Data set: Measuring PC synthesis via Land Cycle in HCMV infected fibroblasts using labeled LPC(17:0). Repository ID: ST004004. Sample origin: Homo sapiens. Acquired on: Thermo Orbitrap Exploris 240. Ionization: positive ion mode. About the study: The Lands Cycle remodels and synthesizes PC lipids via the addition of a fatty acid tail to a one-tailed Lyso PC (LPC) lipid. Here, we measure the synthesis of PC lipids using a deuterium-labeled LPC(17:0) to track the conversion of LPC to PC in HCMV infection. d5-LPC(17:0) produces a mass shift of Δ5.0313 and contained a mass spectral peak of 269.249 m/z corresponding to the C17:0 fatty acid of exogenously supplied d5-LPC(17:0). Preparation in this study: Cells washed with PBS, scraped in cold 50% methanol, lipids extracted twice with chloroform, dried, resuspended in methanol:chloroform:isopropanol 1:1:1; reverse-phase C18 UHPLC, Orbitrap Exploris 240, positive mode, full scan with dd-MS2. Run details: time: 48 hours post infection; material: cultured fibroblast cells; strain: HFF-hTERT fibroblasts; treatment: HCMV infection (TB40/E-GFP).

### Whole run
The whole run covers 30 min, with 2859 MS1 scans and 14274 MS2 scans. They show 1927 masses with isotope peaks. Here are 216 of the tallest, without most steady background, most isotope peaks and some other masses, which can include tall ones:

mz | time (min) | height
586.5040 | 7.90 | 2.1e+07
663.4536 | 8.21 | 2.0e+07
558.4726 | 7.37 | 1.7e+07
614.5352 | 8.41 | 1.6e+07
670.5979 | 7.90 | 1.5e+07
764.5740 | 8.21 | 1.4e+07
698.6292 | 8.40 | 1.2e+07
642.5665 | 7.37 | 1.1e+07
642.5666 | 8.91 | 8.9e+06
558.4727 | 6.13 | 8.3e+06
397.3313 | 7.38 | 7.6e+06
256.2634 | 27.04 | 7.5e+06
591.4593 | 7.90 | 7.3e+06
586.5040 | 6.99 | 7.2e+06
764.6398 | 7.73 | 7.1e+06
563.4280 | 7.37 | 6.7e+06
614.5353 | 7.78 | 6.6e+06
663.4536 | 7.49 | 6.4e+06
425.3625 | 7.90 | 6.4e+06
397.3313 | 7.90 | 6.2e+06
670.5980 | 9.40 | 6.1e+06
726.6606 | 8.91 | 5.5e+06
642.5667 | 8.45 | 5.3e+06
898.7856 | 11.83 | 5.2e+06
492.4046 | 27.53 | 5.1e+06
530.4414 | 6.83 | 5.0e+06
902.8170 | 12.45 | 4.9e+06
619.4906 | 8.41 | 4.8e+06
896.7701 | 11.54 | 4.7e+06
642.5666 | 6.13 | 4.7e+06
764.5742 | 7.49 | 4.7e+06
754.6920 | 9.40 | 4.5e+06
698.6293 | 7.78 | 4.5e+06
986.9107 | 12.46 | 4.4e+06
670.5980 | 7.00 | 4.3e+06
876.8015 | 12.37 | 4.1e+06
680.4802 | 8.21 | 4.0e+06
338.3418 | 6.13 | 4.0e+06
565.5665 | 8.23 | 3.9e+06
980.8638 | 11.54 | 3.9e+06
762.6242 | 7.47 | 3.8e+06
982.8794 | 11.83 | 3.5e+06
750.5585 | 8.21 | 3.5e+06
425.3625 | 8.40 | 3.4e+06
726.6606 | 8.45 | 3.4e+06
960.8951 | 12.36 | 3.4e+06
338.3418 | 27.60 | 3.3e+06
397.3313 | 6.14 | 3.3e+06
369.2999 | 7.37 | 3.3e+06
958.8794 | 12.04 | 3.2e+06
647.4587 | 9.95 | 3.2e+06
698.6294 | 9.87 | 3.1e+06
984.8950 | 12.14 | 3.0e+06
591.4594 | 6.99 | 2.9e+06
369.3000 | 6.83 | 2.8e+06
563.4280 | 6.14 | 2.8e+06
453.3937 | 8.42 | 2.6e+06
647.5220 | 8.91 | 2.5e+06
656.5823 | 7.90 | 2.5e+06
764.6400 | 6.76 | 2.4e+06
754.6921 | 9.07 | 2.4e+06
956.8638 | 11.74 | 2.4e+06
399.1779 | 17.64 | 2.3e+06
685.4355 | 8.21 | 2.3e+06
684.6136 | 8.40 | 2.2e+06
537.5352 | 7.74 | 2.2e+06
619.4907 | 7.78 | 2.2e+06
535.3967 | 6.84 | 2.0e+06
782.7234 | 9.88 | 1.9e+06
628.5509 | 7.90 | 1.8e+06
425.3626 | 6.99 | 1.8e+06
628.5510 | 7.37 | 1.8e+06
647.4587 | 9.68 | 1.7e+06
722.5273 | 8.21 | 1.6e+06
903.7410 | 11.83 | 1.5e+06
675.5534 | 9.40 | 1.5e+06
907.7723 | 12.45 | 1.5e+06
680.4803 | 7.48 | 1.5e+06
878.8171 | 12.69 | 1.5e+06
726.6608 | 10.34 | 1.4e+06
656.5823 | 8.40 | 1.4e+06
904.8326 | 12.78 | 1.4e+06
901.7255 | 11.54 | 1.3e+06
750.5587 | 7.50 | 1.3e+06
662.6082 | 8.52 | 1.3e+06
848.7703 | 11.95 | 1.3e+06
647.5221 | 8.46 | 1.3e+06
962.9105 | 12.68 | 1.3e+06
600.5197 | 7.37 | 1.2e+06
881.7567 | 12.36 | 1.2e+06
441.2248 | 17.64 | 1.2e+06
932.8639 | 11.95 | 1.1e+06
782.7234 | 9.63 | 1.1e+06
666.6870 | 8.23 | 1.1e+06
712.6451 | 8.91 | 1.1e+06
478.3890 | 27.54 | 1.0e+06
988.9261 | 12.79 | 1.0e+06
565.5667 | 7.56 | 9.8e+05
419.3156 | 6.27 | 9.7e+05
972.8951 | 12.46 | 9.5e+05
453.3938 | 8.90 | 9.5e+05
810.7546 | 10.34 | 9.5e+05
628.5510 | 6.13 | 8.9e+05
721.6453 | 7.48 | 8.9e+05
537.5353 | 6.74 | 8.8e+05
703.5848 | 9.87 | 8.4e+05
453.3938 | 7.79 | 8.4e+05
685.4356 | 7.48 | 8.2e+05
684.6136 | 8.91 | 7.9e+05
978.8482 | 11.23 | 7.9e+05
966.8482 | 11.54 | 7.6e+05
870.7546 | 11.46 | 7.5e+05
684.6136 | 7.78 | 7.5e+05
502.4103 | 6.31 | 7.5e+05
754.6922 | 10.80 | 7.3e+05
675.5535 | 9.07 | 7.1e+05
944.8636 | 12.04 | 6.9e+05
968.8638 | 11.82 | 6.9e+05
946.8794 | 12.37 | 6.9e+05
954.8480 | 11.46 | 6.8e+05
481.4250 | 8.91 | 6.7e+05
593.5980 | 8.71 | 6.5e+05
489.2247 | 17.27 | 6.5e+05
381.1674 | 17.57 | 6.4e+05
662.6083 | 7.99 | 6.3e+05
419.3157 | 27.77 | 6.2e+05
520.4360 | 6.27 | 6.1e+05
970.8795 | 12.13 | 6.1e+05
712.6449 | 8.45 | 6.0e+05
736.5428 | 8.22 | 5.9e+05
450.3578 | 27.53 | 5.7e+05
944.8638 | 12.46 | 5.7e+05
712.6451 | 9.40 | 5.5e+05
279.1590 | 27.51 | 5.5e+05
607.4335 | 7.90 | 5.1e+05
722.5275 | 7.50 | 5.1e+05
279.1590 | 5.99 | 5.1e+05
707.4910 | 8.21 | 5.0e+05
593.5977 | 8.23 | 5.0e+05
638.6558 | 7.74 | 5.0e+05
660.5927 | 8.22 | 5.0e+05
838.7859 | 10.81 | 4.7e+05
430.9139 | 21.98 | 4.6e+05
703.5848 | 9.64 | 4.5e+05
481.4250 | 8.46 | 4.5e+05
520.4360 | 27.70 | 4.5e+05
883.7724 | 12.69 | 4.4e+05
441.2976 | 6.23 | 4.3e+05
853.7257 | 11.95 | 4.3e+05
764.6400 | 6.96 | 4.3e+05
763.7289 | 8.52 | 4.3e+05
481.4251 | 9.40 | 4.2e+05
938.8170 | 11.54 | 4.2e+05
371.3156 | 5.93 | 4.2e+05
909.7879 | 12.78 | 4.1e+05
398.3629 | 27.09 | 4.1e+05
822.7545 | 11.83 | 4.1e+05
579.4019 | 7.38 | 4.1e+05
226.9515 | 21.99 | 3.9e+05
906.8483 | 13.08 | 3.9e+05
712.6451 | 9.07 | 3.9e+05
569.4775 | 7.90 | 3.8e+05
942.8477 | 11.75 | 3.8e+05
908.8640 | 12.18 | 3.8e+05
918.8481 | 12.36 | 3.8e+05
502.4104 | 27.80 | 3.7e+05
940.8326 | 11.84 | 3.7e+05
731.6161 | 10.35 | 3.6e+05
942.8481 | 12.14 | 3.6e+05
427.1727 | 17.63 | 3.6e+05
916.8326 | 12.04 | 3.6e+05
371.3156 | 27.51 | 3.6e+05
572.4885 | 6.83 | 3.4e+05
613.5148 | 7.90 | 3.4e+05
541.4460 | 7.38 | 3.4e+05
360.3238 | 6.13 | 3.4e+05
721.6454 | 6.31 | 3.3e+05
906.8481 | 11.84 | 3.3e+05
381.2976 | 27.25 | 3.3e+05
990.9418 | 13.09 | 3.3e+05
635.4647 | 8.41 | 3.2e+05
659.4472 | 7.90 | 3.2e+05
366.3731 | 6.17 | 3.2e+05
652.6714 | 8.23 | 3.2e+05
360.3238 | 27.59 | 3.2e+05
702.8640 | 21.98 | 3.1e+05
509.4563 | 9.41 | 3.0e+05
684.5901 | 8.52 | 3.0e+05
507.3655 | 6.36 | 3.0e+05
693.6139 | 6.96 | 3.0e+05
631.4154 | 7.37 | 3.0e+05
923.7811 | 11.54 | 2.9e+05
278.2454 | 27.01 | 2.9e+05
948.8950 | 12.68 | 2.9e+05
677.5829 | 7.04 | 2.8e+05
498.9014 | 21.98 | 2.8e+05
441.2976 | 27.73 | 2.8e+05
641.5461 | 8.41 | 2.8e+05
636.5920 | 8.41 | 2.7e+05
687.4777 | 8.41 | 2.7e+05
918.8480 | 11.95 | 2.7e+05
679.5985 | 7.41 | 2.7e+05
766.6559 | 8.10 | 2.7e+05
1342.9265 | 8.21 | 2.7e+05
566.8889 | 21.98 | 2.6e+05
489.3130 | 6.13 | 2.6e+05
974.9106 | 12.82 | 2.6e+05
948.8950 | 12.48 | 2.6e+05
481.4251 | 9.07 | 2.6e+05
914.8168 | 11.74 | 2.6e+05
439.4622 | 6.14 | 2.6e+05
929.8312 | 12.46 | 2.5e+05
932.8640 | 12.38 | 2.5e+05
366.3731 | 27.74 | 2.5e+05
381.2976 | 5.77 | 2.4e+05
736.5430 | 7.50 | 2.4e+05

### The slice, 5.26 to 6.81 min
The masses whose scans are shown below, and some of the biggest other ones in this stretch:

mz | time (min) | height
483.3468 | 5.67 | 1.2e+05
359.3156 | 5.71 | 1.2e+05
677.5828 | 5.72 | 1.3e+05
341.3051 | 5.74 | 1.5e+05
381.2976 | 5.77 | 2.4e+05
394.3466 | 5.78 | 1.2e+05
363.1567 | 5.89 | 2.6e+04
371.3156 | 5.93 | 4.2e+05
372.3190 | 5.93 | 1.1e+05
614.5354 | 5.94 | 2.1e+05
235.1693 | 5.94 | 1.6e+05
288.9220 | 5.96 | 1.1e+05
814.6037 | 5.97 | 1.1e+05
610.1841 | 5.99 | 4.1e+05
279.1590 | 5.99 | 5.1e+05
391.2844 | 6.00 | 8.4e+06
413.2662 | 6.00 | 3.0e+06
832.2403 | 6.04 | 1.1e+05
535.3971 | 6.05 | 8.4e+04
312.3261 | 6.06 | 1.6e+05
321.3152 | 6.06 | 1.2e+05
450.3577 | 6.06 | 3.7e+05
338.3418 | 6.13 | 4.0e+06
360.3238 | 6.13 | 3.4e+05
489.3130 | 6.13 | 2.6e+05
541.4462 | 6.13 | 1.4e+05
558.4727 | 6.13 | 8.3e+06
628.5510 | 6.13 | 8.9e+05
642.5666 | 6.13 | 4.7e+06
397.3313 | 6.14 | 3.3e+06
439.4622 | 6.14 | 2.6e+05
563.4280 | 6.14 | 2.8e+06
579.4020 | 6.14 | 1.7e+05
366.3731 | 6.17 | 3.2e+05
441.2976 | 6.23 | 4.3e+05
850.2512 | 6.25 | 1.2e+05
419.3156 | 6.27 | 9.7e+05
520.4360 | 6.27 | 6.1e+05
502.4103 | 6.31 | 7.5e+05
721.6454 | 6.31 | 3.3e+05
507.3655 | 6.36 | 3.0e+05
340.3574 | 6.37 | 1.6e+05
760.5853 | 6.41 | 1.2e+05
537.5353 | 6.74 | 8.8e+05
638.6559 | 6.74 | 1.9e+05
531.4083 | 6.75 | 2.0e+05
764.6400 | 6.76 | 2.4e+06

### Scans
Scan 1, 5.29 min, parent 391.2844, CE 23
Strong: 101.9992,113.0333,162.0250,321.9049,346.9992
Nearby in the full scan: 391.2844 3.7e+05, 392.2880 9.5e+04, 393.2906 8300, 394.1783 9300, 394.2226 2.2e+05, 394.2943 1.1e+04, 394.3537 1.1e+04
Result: Composition C24H39O4+; not identified further. A better scan would help confirm this. Some main peaks are unassigned, so the spectrum may be mixed.

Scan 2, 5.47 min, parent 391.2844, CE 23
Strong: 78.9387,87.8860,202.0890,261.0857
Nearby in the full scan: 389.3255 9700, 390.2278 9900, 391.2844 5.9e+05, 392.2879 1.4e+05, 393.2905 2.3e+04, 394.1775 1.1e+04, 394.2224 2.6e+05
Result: Tentative composition C24H39O4+. A better scan would help confirm this. Some main peaks are unassigned, so the spectrum may be mixed.

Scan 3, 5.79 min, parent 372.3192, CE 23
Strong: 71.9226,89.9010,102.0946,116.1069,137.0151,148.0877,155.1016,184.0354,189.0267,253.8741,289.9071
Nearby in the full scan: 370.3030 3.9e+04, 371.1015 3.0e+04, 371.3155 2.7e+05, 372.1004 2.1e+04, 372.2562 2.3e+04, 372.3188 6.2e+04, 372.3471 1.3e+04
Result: Tentative composition C22H43O4+. The selected precursor is its M+1 isotope peak.

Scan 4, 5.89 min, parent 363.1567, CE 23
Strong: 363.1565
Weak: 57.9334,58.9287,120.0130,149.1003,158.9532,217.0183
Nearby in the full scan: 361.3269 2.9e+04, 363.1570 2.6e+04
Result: Tentative composition C21H24NaO4+. This ion alone may not settle the call.

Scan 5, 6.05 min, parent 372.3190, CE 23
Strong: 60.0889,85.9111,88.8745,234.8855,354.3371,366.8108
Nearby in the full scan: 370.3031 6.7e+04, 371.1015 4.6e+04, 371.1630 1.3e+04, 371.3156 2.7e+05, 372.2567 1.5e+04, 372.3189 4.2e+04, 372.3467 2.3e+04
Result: Tentative composition C22H43O4+. The selected precursor is its M+1 isotope peak.

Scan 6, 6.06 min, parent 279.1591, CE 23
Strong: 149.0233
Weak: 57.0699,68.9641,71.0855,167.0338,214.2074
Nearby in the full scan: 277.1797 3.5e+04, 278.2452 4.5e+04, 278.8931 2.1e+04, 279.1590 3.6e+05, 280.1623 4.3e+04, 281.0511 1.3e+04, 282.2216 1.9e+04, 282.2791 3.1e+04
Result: Tentatively MEHP, CCCCC(CC)COC(=O)c1ccccc1C(=O)O or a related isomer (C16H22O4, [M+H]+).
Possible structures for C16H22O4 [M+H]+ (probability):
MEHP, CCCCC(CC)COC(=O)c1ccccc1C(=O)O (33%)
Octyl hydrogen phthalate, CCCCCCCCOC(=O)c1ccccc1C(=O)O (4%)
none of these (63%)
Fragment ions:
167.0338 C8H7O4+
149.0233 C8H5O3+
71.0855 C5H11+
57.0699 C4H9+

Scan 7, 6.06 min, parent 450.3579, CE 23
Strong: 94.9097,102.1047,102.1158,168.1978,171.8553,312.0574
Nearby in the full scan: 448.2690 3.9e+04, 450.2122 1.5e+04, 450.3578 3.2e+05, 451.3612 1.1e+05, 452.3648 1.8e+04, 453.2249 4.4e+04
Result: Tentative composition C27H48NO4+. A better scan would help confirm this. Some main peaks are unassigned, so the spectrum may be mixed.

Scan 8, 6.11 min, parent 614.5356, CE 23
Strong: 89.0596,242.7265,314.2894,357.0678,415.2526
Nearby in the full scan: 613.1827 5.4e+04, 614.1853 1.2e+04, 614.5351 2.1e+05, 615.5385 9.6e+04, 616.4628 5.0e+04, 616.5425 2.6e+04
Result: Tentative composition C36H72NO6+. A better scan would help confirm this. Some main peaks are unassigned, so the spectrum may be mixed.

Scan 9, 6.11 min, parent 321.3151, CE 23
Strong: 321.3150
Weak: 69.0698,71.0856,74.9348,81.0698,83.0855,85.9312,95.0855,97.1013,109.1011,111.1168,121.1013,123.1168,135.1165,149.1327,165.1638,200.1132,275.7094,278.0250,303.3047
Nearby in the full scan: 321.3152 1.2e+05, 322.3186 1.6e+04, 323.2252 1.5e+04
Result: Composition C22H41O+; not identified further.
Fragment ions:
321.3150 C22H41O+ (precursor)
303.3047 C22H39+ (loss of H2O)
165.1638 C12H21+
149.1327 C11H17+
135.1165 C10H15+
123.1168 C9H15+
121.1013 C9H13+
111.1168 C8H15+
109.1011 C8H13+
97.1013 C7H13+
95.0855 C7H11+
83.0855 C6H11+
81.0698 C6H9+
71.0856 C5H11+
69.0698 C5H9+

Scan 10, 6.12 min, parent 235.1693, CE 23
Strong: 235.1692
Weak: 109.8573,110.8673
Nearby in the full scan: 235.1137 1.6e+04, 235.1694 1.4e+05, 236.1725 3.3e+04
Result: Composition C15H23O2+; not identified further. A better scan would help confirm this.

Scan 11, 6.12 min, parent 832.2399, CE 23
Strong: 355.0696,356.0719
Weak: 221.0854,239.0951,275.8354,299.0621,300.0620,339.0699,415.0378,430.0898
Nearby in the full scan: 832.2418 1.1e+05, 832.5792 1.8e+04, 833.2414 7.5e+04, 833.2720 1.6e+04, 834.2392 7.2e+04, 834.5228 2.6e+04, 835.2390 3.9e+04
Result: Likely siloxane background ion. A better scan would help confirm this.

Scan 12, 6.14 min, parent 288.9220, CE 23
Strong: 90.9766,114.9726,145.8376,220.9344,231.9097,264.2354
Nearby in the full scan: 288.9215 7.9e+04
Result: Likely inorganic or metal-containing ion.

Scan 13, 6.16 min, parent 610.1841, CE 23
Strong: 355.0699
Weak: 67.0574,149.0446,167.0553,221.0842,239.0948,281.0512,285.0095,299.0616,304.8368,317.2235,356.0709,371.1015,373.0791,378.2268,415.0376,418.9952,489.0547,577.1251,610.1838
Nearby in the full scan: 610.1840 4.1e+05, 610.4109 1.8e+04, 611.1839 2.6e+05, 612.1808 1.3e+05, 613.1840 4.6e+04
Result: Likely siloxane background ion.

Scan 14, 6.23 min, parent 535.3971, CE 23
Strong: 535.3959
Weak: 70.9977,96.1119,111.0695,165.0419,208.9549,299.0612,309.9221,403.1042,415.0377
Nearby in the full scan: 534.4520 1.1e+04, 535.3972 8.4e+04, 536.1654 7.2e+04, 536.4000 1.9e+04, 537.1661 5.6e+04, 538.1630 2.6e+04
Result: Composition C30H56NaO6+; not identified further. This ion alone may not settle the call.

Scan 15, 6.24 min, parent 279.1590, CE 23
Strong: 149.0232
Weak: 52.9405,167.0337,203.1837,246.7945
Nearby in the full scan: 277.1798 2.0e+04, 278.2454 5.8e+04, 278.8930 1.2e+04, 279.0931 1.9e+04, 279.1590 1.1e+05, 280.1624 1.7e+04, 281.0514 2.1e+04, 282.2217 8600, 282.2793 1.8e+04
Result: Likely formula C16H22O4 ([M+H]+, ion C16H23O4+). Class: Benzene and substituted derivatives.
Possible structures for C16H22O4 [M+H]+ (probability):
Dibutyl phthalate, CCCCOC(=O)c1ccccc1C(=O)OCCCC (26%)
Diisobutyl phthalate, CC(C)COC(=O)c1ccccc1C(=O)OCC(C)C (5%)
none of these (69%)
Fragment ions:
167.0337 C8H7O4+
149.0232 C8H5O3+

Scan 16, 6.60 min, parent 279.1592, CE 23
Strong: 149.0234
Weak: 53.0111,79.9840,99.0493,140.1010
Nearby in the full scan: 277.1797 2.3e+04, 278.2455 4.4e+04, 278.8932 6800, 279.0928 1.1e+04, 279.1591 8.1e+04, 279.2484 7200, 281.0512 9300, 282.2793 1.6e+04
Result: Likely formula C16H22O4 ([M+H]+, ion C16H23O4+). Class: Benzene and substituted derivatives.
Possible structures for C16H22O4 [M+H]+ (probability):
Diisobutyl phthalate, CC(C)COC(=O)c1ccccc1C(=O)OCC(C)C (26%)
Dibutyl phthalate, CCCCOC(=O)c1ccccc1C(=O)OCCCC (4%)
Octyl hydrogen phthalate, CCCCCCCCOC(=O)c1ccccc1C(=O)O (4%)
none of these (66%)
Fragment ions:
149.0234 C8H5O3+

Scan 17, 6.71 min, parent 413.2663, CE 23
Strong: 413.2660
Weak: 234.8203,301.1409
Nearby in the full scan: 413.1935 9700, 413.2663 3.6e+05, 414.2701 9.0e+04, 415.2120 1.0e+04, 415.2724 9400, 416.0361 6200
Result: Tentatively Dioctyl Phthalate, CCCCCCCCOC(=O)c1ccccc1C(=O)OCCCCCCCC or a related isomer (C24H38O4, [M+Na]+). A better scan would help confirm this.
Possible structures for C24H38O4 [M+Na]+ (probability):
Dioctyl Phthalate, CCCCCCCCOC(=O)c1ccccc1C(=O)OCCCCCCCC (39%)
Diisooctyl phthalate, CC(C)CCCCCOC(=O)c1ccccc1C(=O)OCCCCCC(C)C (20%)
none of these (41%)
Fragment ions:
413.2660 C24H38NaO4+ (precursor)
301.1409 C16H22NaO4+

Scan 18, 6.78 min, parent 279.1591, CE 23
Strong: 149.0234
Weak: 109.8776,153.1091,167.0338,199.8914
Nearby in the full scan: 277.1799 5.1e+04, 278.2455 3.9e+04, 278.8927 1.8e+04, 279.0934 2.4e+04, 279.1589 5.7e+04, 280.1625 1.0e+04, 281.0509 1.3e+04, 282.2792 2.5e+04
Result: Likely formula C16H22O4 ([M+H]+, ion C16H23O4+). Class: Benzene and substituted derivatives.
Possible structures for C16H22O4 [M+H]+ (probability):
Diisobutyl phthalate, CC(C)COC(=O)c1ccccc1C(=O)OCC(C)C (26%)
Octyl hydrogen phthalate, CCCCCCCCOC(=O)c1ccccc1C(=O)O (5%)
Dibutyl phthalate, CCCCOC(=O)c1ccccc1C(=O)OCCCC (5%)
2-Methyl butyl propyl phthalate, CCCOC(=O)c1ccccc1C(=O)OCC(C)CC (3%)
none of these (61%)
Fragment ions:
167.0338 C8H7O4+
149.0234 C8H5O3+

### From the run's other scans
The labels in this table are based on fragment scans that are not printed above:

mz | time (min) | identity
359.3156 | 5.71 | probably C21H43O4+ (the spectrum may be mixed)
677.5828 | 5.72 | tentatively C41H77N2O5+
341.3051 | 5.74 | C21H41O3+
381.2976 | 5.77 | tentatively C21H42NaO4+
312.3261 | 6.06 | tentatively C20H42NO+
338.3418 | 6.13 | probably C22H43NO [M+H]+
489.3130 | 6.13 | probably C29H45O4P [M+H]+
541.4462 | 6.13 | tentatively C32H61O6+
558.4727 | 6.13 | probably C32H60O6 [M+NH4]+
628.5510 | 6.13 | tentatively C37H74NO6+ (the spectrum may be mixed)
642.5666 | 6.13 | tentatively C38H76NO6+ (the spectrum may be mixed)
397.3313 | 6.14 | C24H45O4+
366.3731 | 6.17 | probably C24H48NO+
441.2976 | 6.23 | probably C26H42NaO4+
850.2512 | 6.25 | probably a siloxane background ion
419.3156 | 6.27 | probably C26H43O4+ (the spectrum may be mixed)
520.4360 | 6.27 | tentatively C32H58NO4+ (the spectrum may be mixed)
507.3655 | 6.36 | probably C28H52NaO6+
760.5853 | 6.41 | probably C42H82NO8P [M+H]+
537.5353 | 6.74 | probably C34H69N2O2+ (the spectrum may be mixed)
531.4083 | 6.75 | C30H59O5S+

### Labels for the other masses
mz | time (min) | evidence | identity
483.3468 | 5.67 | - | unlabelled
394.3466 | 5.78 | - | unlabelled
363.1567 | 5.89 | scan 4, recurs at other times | tentatively C21H24NaO4+ (perhaps background, or a peak's tail)
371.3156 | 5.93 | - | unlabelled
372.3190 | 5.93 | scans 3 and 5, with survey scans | probably an isotope peak of 371.3156
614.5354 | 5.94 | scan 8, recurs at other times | tentatively C36H72NO6+ (the spectrum may be mixed) (perhaps background, or a peak's tail)
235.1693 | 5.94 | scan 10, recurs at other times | probably C15H23O2+ (perhaps background, or a peak's tail)
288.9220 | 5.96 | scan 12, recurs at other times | probably an inorganic or metal-containing ion (perhaps background, or a peak's tail)
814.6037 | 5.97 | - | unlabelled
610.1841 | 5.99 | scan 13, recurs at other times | probably a siloxane background ion (perhaps background, or a peak's tail)
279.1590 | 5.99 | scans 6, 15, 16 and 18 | tentatively MEHP or an isomer, C16H22O4 [M+H]+, usually a lab contaminant
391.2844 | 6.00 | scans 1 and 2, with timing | probably [M+H]+ of the molecule that gives 413.2662 (tentatively Dioctyl Phthalate or an isomer), usually a lab contaminant
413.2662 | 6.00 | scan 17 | tentatively Dioctyl Phthalate or an isomer, C24H38O4 [M+Na]+, usually a lab contaminant
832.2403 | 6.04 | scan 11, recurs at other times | probably a siloxane background ion (perhaps background, or a peak's tail)
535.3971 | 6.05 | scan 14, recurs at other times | probably C30H56NaO6+ (perhaps background, or a peak's tail)
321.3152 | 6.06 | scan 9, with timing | probably [M+H-NH3]+ of the molecule that gives 338.3418 (C22H43NO)
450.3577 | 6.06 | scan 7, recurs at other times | tentatively C27H48NO4+ (the spectrum may be mixed) (perhaps background, or a peak's tail)
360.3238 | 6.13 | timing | probably [M+Na]+ of the molecule that gives 338.3418 (C22H43NO)
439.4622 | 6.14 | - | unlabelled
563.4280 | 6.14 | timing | probably [M+Na]+ of the molecule that gives 558.4727 (C32H60O6)
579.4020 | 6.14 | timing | probably [M+K]+ of the molecule that gives 558.4727 (C32H60O6)
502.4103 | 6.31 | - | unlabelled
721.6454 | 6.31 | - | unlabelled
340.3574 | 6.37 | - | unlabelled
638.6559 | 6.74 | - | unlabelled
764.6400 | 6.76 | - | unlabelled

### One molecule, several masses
- At 6.00 min, 2 masses probably come from one molecule, tentatively Dioctyl Phthalate or an isomer (C24H38O4), usually a lab contaminant: 413.2662 [M+Na]+ and 391.2844 [M+H]+.
- At 6.13 min, 3 masses probably come from one molecule, C32H60O6: 558.4727 [M+NH4]+, 563.4280 [M+Na]+ and 579.4020 [M+K]+.
- At 6.13 min, 3 masses probably come from one molecule, C22H43NO: 338.3418 [M+H]+, 360.3238 [M+Na]+ and 321.3152 [M+H-NH3]+.